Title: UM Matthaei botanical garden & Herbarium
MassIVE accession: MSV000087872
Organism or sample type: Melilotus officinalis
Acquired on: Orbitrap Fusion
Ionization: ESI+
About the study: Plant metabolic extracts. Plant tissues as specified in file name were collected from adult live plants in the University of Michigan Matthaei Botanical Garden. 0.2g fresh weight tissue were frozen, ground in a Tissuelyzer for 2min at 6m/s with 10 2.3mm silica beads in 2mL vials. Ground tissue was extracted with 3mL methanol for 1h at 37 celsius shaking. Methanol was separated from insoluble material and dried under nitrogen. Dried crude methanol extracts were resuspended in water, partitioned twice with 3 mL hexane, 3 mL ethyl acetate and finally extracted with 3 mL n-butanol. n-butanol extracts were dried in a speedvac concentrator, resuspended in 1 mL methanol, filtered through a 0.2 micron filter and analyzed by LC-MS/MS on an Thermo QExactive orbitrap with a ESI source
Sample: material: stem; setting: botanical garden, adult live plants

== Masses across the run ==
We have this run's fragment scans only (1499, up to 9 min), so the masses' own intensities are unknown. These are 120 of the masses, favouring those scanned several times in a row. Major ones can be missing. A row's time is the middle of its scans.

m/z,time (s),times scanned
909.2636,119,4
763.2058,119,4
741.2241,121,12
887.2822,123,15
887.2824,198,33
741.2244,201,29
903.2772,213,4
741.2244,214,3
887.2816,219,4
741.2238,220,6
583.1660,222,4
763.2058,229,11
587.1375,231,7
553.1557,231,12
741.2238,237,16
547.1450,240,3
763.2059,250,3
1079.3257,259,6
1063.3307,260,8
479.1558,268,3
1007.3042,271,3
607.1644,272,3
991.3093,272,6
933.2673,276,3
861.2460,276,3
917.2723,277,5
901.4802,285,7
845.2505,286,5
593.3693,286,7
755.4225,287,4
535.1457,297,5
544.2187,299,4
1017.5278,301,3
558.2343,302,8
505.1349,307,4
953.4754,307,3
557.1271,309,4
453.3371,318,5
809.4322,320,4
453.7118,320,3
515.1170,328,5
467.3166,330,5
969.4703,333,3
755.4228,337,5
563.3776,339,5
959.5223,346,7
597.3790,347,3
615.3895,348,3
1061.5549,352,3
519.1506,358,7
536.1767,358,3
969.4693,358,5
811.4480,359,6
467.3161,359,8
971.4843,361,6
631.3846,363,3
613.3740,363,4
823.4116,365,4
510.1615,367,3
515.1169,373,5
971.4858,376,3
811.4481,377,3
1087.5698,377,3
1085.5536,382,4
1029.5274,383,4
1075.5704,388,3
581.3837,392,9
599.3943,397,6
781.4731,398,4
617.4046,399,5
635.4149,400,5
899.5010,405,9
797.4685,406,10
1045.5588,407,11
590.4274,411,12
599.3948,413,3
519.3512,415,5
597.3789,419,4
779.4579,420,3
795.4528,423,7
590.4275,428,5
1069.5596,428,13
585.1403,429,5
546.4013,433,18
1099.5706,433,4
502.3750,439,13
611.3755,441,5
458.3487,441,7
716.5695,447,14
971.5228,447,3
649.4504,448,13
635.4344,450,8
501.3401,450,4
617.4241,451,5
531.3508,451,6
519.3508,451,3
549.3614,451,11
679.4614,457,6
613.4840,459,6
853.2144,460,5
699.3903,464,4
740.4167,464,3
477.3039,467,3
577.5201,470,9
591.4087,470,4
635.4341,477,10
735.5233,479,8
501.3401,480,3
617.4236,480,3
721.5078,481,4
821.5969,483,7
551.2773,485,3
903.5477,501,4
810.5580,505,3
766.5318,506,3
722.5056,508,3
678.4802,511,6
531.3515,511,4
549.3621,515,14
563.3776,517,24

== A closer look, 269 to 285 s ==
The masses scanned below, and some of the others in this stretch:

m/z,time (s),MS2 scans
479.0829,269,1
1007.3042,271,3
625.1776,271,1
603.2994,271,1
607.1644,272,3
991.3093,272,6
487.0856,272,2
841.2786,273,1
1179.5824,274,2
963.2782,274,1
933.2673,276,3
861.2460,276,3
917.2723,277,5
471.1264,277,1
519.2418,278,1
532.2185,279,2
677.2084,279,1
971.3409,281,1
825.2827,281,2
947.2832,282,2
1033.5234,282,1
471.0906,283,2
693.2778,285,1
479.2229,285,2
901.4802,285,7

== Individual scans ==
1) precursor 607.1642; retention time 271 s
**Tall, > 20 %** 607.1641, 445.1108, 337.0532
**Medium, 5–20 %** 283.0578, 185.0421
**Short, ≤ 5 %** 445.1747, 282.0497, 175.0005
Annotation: Tentatively O=C(OCc1ccccc1)c1ccc(OC2OC(CO)C(O)C(O)C2O)c(OC2OC(CO)C(O)C(O)C2O)c1O or a related isomer (C26H32O15, [M+Na]+).
Assigned peaks: m/z 185.0421 C6H10NaO5+; m/z 283.0578 C14H12NaO5+; m/z 337.0532 C13H14NaO9+; m/z 445.1108 C20H22NaO10+ loss of C6H10O5; m/z 607.1641 C26H32NaO15+ (precursor)

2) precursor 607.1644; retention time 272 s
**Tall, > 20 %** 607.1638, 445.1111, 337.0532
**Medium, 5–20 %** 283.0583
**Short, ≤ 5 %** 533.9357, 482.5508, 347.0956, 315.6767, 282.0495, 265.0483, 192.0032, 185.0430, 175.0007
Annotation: Tentatively O=C(OCc1ccccc1)c1ccc(OC2OC(CO)C(O)C(O)C2O)c(OC2OC(CO)C(O)C(O)C2O)c1O or a related isomer (C26H32O15, [M+Na]+).
Assigned peaks: m/z 185.0430 C6H10NaO5+; m/z 283.0583 C14H12NaO5+; m/z 337.0532 C13H14NaO9+; m/z 445.1111 C20H22NaO10+ loss of C6H10O5; m/z 607.1638 C26H32NaO15+ (precursor)

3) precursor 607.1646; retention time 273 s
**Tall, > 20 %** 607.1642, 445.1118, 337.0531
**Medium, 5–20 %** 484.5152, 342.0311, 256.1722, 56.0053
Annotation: Tentative composition C26H32NaO15+.
Assigned peaks: m/z 337.0531 C13H14NaO9+; m/z 445.1118 C20H22NaO10+ loss of C6H10O5; m/z 607.1642 C26H32NaO15+ (precursor)

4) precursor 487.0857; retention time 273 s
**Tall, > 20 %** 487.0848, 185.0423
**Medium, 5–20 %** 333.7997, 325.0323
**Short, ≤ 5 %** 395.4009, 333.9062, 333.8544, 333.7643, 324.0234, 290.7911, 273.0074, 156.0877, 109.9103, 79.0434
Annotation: [M+Na]+ of C21H20O12; probably Myricitrin, CC1OC(Oc2c(-c3cc(O)c(O)c(O)c3)oc3cc(O)cc(O)c3c2=O)C(O)C(O)C1O or a near isomer. Likely class: Flavonoids. This scan alone may not settle the call.
Assigned peaks: m/z 185.0423 C6H10NaO5+; m/z 324.0234 C15H9NaO7+•; m/z 325.0323 C15H10NaO7+ loss of C6H10O5; m/z 487.0848 C21H20NaO12+ (precursor)
Structure candidates for C21H20O12 [M+Na]+, most likely first: Myricitrin, CC1OC(Oc2c(-c3cc(O)c(O)c(O)c3)oc3cc(O)cc(O)c3c2=O)C(O)C(O)C1O: 37%; other: 63%

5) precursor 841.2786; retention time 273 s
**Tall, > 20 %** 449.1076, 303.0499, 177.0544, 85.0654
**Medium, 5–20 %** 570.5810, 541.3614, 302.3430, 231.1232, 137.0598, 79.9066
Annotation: Ion C36H50NaO21+, likely [M+Na]+ of C36H50O21; structure open. This scan alone may not settle the call.
Assigned peaks: m/z 85.0654 C5H9O+; m/z 137.0598 C8H9O2+; m/z 177.0544 C10H9O3+; m/z 231.1232 C11H19O5+; m/z 303.0499 C15H11O7+

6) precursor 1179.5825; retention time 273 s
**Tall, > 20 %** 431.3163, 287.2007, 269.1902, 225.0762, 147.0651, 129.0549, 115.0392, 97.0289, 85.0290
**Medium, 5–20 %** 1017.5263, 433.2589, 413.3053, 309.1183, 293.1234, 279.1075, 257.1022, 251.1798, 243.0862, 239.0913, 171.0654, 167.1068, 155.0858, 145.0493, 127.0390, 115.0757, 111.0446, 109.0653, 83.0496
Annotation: Tentative composition C56H91O26+.
Assigned peaks: m/z 83.0496 C5H7O+; m/z 85.0290 C4H5O2+; m/z 97.0289 C5H5O2+; m/z 109.0653 C7H9O+; m/z 111.0446 C6H7O2+; m/z 115.0392 C5H7O3+; m/z 115.0757 C6H11O2+; m/z 127.0390 C6H7O3+; m/z 129.0549 C6H9O3+; m/z 145.0493 C6H9O4+; m/z 147.0651 C6H11O4+; m/z 155.0858 C12H11+; m/z 167.1068 C10H15O2+; m/z 171.0654 C8H11O4+; m/z 225.0762 C11H13O5+; m/z 239.0913 C12H15O5+; m/z 243.0862 C11H15O6+; m/z 251.1798 C19H23+; m/z 257.1022 C12H17O6+; m/z 269.1902 C19H25O+; m/z 279.1075 C11H19O8+; m/z 287.2007 C19H27O2+; m/z 293.1234 C12H21O8+; m/z 309.1183 C12H21O9+; m/z 413.3053 C27H41O3+; m/z 431.3163 C27H43O4+; m/z 433.2589 C25H37O6+; m/z 1017.5263 C50H81O21+ loss of C6H10O5

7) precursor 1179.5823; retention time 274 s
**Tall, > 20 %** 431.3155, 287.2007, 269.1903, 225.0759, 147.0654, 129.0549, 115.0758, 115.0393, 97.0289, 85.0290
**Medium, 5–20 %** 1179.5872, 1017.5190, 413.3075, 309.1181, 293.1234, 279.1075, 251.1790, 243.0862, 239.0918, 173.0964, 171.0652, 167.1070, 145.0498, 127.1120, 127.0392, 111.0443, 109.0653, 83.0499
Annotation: Tentative composition C56H91O26+.
Assigned peaks: m/z 83.0499 C5H7O+; m/z 85.0290 C4H5O2+; m/z 97.0289 C5H5O2+; m/z 109.0653 C7H9O+; m/z 111.0443 C6H7O2+; m/z 115.0393 C5H7O3+; m/z 115.0758 C6H11O2+; m/z 127.0392 C6H7O3+; m/z 127.1120 C8H15O+; m/z 129.0549 C6H9O3+; m/z 145.0498 C6H9O4+; m/z 147.0654 C6H11O4+; m/z 167.1070 C10H15O2+; m/z 171.0652 C8H11O4+; m/z 173.0964 C12H13O+; m/z 225.0759 C11H13O5+; m/z 239.0918 C12H15O5+; m/z 243.0862 C11H15O6+; m/z 251.1790 C19H23+; m/z 269.1903 C19H25O+; m/z 279.1075 C11H19O8+; m/z 287.2007 C19H27O2+; m/z 293.1234 C12H21O8+; m/z 309.1181 C12H21O9+; m/z 413.3075 C27H41O3+; m/z 431.3155 C27H43O4+; m/z 1179.5872 C56H91O26+ (precursor)

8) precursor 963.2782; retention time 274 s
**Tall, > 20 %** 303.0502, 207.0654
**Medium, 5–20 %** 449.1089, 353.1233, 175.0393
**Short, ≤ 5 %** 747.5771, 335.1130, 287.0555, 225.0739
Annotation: Composition C44H51O24+; not identified further. Likely class: Flavonoids.
Assigned peaks: m/z 175.0393 C10H7O3+; m/z 207.0654 C11H11O4+; m/z 303.0502 C15H11O7+; m/z 353.1233 C17H21O8+; m/z 449.1089 C21H21O11+

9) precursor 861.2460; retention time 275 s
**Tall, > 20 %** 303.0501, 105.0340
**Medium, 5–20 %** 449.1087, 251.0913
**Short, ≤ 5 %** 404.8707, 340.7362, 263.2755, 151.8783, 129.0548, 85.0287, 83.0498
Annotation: Composition C40H45O21+; not identified further. Likely class: Flavonoids.
Assigned peaks: m/z 105.0340 C7H5O+; m/z 251.0913 C13H15O5+; m/z 303.0501 C15H11O7+; m/z 449.1087 C21H21O11+

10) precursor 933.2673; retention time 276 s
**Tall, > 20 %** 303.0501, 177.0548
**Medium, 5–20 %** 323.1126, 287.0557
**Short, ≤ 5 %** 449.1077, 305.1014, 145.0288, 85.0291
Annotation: Composition C43H49O23+; not identified further. Likely class: Flavonoids.
Assigned peaks: m/z 145.0288 C9H5O2+; m/z 177.0548 C10H9O3+; m/z 287.0557 C15H11O6+; m/z 303.0501 C15H11O7+; m/z 323.1126 C16H19O7+; m/z 449.1077 C21H21O11+

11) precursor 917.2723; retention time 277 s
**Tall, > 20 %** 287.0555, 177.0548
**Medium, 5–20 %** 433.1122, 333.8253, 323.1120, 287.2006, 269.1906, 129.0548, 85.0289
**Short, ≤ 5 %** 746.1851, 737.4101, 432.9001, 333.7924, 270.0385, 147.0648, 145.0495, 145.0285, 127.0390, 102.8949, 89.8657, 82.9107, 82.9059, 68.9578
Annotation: Composition C43H49O22+; not identified further. Likely class: Flavonoids.
Assigned peaks: m/z 85.0289 C4H5O2+; m/z 129.0548 C6H9O3+; m/z 177.0548 C10H9O3+; m/z 269.1906 C19H25O+; m/z 287.0555 C15H11O6+; m/z 287.2006 C19H27O2+; m/z 323.1120 C16H19O7+; m/z 433.1122 C21H21O10+

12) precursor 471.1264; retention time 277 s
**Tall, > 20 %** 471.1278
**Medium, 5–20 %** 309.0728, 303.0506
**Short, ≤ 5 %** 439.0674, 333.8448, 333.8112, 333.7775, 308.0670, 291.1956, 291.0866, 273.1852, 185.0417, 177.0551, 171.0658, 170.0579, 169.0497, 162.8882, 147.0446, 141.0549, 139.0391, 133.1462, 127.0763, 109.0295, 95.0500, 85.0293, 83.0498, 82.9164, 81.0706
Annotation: Ion C22H24NaO10+, likely [M+Na]+ of C22H24O10; structure open.
Assigned peaks: m/z 81.0706 C6H9+; m/z 83.0498 C5H7O+; m/z 85.0293 C4H5O2+; m/z 95.0500 C6H7O+; m/z 109.0295 C6H5O2+; m/z 127.0763 C7H11O2+; m/z 139.0391 C7H7O3+; m/z 141.0549 C7H9O3+; m/z 147.0446 C9H7O2+; m/z 169.0497 C8H9O4+; m/z 171.0658 C8H11O4+; m/z 177.0551 C10H9O3+; m/z 185.0417 C6H10NaO5+; m/z 291.0866 C15H15O6+ loss of C7H9NaO4; m/z 303.0506 C15H11O7+ loss of C7H13NaO3; m/z 308.0670 C16H13NaO5+•; m/z 309.0728 C16H14NaO5+ loss of C6H10O5; m/z 471.1278 C22H24NaO10+ (precursor)

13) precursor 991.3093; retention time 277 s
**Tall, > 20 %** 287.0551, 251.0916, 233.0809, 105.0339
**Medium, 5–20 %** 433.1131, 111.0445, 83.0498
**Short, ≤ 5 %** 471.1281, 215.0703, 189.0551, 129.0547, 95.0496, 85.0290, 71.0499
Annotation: Composition C46H55O24+; not identified further. Likely class: Flavonoids.
Assigned peaks: m/z 83.0498 C5H7O+; m/z 85.0290 C4H5O2+; m/z 105.0339 C7H5O+; m/z 111.0445 C6H7O2+; m/z 233.0809 C13H13O4+; m/z 251.0916 C13H15O5+; m/z 287.0551 C15H11O6+; m/z 433.1131 C21H21O10+

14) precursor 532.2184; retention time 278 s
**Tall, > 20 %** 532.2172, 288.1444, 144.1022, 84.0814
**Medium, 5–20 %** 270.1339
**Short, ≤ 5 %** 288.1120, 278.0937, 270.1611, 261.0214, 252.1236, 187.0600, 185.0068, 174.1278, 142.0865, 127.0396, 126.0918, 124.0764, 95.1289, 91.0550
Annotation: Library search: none. Candidate ion formulas, none certain: C27H34NO10+, score 0.82. If C27H34NO10+: assigned product ions: 288.1444 C13H22NO6+, 270.1339 C13H20NO5+.

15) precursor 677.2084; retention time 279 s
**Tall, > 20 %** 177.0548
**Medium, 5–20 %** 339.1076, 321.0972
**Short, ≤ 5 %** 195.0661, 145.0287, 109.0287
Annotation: [M+H-H2O]+ of C32H38O17: helonioside A, COc1cc(C=CC(=O)OCC2OC(CO)(OC3OC(CO)C(O)C(O)C3O)C(OC(=O)C=Cc3ccc(O)c(OC)c3)C2O)ccc1O, or an isomer much like it. Likely class: Cinnamic acids and derivatives.
Assigned peaks: m/z 145.0287 C9H5O2+; m/z 177.0548 C10H9O3+; m/z 321.0972 C16H17O7+; m/z 339.1076 C16H19O8+

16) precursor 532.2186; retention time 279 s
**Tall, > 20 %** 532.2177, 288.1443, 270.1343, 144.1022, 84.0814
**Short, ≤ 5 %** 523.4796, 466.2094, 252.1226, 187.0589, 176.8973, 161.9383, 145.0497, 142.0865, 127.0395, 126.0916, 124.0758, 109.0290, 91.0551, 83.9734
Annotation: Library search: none. Candidate ion formulas, none certain: C27H34NO10+, score 0.76; C28H38NO5S2+, score 0.08. If C27H34NO10+: peaks explained: 288.1443 C13H22NO6+, 270.1343 C13H20NO5+.

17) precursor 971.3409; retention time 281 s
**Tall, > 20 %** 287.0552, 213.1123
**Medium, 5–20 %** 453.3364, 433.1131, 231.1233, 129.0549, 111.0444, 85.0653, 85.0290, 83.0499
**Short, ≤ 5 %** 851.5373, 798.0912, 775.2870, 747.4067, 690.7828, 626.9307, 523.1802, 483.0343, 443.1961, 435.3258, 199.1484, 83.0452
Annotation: Ion C44H59O24+, likely [M+H]+ of C44H58O24; structure open. Likely class: Flavonoids.
Assigned peaks: m/z 83.0499 C5H7O+; m/z 85.0290 C4H5O2+; m/z 85.0653 C5H9O+; m/z 111.0444 C6H7O2+; m/z 129.0549 C6H9O3+; m/z 213.1123 C11H17O4+; m/z 231.1233 C11H19O5+; m/z 287.0552 C15H11O6+; m/z 433.1131 C21H21O10+; m/z 453.3364 C30H45O3+

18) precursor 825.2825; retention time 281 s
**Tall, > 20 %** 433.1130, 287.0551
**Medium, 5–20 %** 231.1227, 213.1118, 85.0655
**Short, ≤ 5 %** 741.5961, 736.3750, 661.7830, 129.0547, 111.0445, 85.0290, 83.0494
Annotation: Composition C38H49O20+; not identified further. Likely class: Flavonoids.
Assigned peaks: m/z 85.0655 C5H9O+; m/z 213.1118 C11H17O4+; m/z 231.1227 C11H19O5+; m/z 287.0551 C15H11O6+; m/z 433.1130 C21H21O10+

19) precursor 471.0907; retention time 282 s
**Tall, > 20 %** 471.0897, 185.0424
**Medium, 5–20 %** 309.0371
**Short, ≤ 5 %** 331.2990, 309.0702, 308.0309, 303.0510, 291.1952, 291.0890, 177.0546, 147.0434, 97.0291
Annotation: Tentatively Kaempferol-3-O-glucoside, O=c1c(OC2OC(CO)C(O)C(O)C2O)c(-c2ccc(O)cc2)oc2cc(O)cc(O)c12 or a related isomer (C21H20O11, [M+Na]+). Likely class: Flavonoids.
Assigned peaks: m/z 147.0434 C9H7O2+; m/z 177.0546 C10H9O3+; m/z 185.0424 C6H10NaO5+; m/z 303.0510 C15H11O7+ loss of C6H9NaO4; m/z 308.0309 C15H9NaO6+•; m/z 309.0371 C15H10NaO6+ loss of C6H10O5; m/z 471.0897 C21H20NaO11+ (precursor)

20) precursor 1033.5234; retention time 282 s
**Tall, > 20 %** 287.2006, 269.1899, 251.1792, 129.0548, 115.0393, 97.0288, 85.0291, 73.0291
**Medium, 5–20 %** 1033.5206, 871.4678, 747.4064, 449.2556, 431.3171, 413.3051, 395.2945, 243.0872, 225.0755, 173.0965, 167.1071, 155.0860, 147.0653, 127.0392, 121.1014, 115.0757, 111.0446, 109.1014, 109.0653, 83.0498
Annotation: Composition C50H81O22+; not identified further. Likely class: Steroids and steroid derivatives.
Assigned peaks: m/z 73.0291 C3H5O2+; m/z 83.0498 C5H7O+; m/z 85.0291 C4H5O2+; m/z 97.0288 C5H5O2+; m/z 109.0653 C7H9O+; m/z 109.1014 C8H13+; m/z 111.0446 C6H7O2+; m/z 115.0393 C5H7O3+; m/z 115.0757 C6H11O2+; m/z 121.1014 C9H13+; m/z 127.0392 C6H7O3+; m/z 129.0548 C6H9O3+; m/z 147.0653 C6H11O4+; m/z 155.0860 C12H11+; m/z 167.1071 C10H15O2+; m/z 173.0965 C12H13O+; m/z 225.0755 C11H13O5+; m/z 243.0872 C11H15O6+; m/z 251.1792 C19H23+; m/z 269.1899 C19H25O+; m/z 287.2006 C19H27O2+; m/z 395.2945 C27H39O2+; m/z 413.3051 C27H41O3+; m/z 431.3171 C27H43O4+; m/z 449.2556 C25H37O7+; m/z 871.4678 C44H71O17+ loss of C6H10O5; m/z 1033.5206 C50H81O22+ (precursor)

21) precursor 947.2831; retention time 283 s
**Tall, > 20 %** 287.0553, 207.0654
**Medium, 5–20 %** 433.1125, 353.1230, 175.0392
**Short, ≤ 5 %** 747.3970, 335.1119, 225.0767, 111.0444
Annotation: Composition C44H51O23+; not identified further. Likely class: Flavonoids.
Assigned peaks: m/z 175.0392 C10H7O3+; m/z 207.0654 C11H11O4+; m/z 287.0553 C15H11O6+; m/z 353.1230 C17H21O8+; m/z 433.1125 C21H21O10+

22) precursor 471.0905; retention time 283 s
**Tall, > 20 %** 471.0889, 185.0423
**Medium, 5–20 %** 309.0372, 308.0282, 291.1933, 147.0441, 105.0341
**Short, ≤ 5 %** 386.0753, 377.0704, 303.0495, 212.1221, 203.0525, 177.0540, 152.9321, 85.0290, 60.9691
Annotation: Tentatively Kaempferol-3-O-glucoside, O=c1c(OC2OC(CO)C(O)C(O)C2O)c(-c2ccc(O)cc2)oc2cc(O)cc(O)c12 or a related isomer (C21H20O11, [M+Na]+). Likely class: Flavonoids.
Assigned peaks: m/z 85.0290 C4H5O2+; m/z 105.0341 C7H5O+; m/z 147.0441 C9H7O2+; m/z 177.0540 C10H9O3+; m/z 185.0423 C6H10NaO5+; m/z 203.0525 C6H12NaO6+; m/z 303.0495 C15H11O7+ loss of C6H9NaO4; m/z 308.0282 C15H9NaO6+•; m/z 309.0372 C15H10NaO6+ loss of C6H10O5; m/z 471.0889 C21H20NaO11+ (precursor)

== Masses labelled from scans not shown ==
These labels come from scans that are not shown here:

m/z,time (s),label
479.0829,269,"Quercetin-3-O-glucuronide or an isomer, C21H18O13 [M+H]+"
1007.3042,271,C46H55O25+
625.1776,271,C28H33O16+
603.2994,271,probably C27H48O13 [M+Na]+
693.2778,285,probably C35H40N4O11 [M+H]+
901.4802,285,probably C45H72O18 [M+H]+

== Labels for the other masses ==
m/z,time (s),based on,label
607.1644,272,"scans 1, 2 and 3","tentatively O=C(OCc1ccccc1)c1ccc(OC2OC(CO)C(O)C(O)C2O)c(OC2OC(CO)C(O)C(O)C2O)c1O or an isomer, C26H32O15 [M+Na]+"
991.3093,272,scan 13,C46H55O24+
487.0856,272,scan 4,"likely Myricitrin or an isomer, C21H20O12 [M+Na]+"
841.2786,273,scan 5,probably C36H50O21 [M+Na]+
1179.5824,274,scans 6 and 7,tentatively C56H91O26+
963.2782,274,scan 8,C44H51O24+
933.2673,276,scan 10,C43H49O23+
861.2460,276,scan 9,C40H45O21+
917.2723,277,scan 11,C43H49O22+
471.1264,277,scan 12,probably C22H24O10 [M+Na]+
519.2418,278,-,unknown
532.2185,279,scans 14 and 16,unknown
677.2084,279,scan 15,"helonioside A or an isomer, C32H38O17 [M+H-H2O]+"
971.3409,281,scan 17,probably C44H58O24 [M+H]+
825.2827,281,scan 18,C38H49O20+
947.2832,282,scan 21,C44H51O23+
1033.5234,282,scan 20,C50H81O22+
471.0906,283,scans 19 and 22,"tentatively Kaempferol-3-O-glucoside or an isomer, C21H20O11 [M+Na]+"
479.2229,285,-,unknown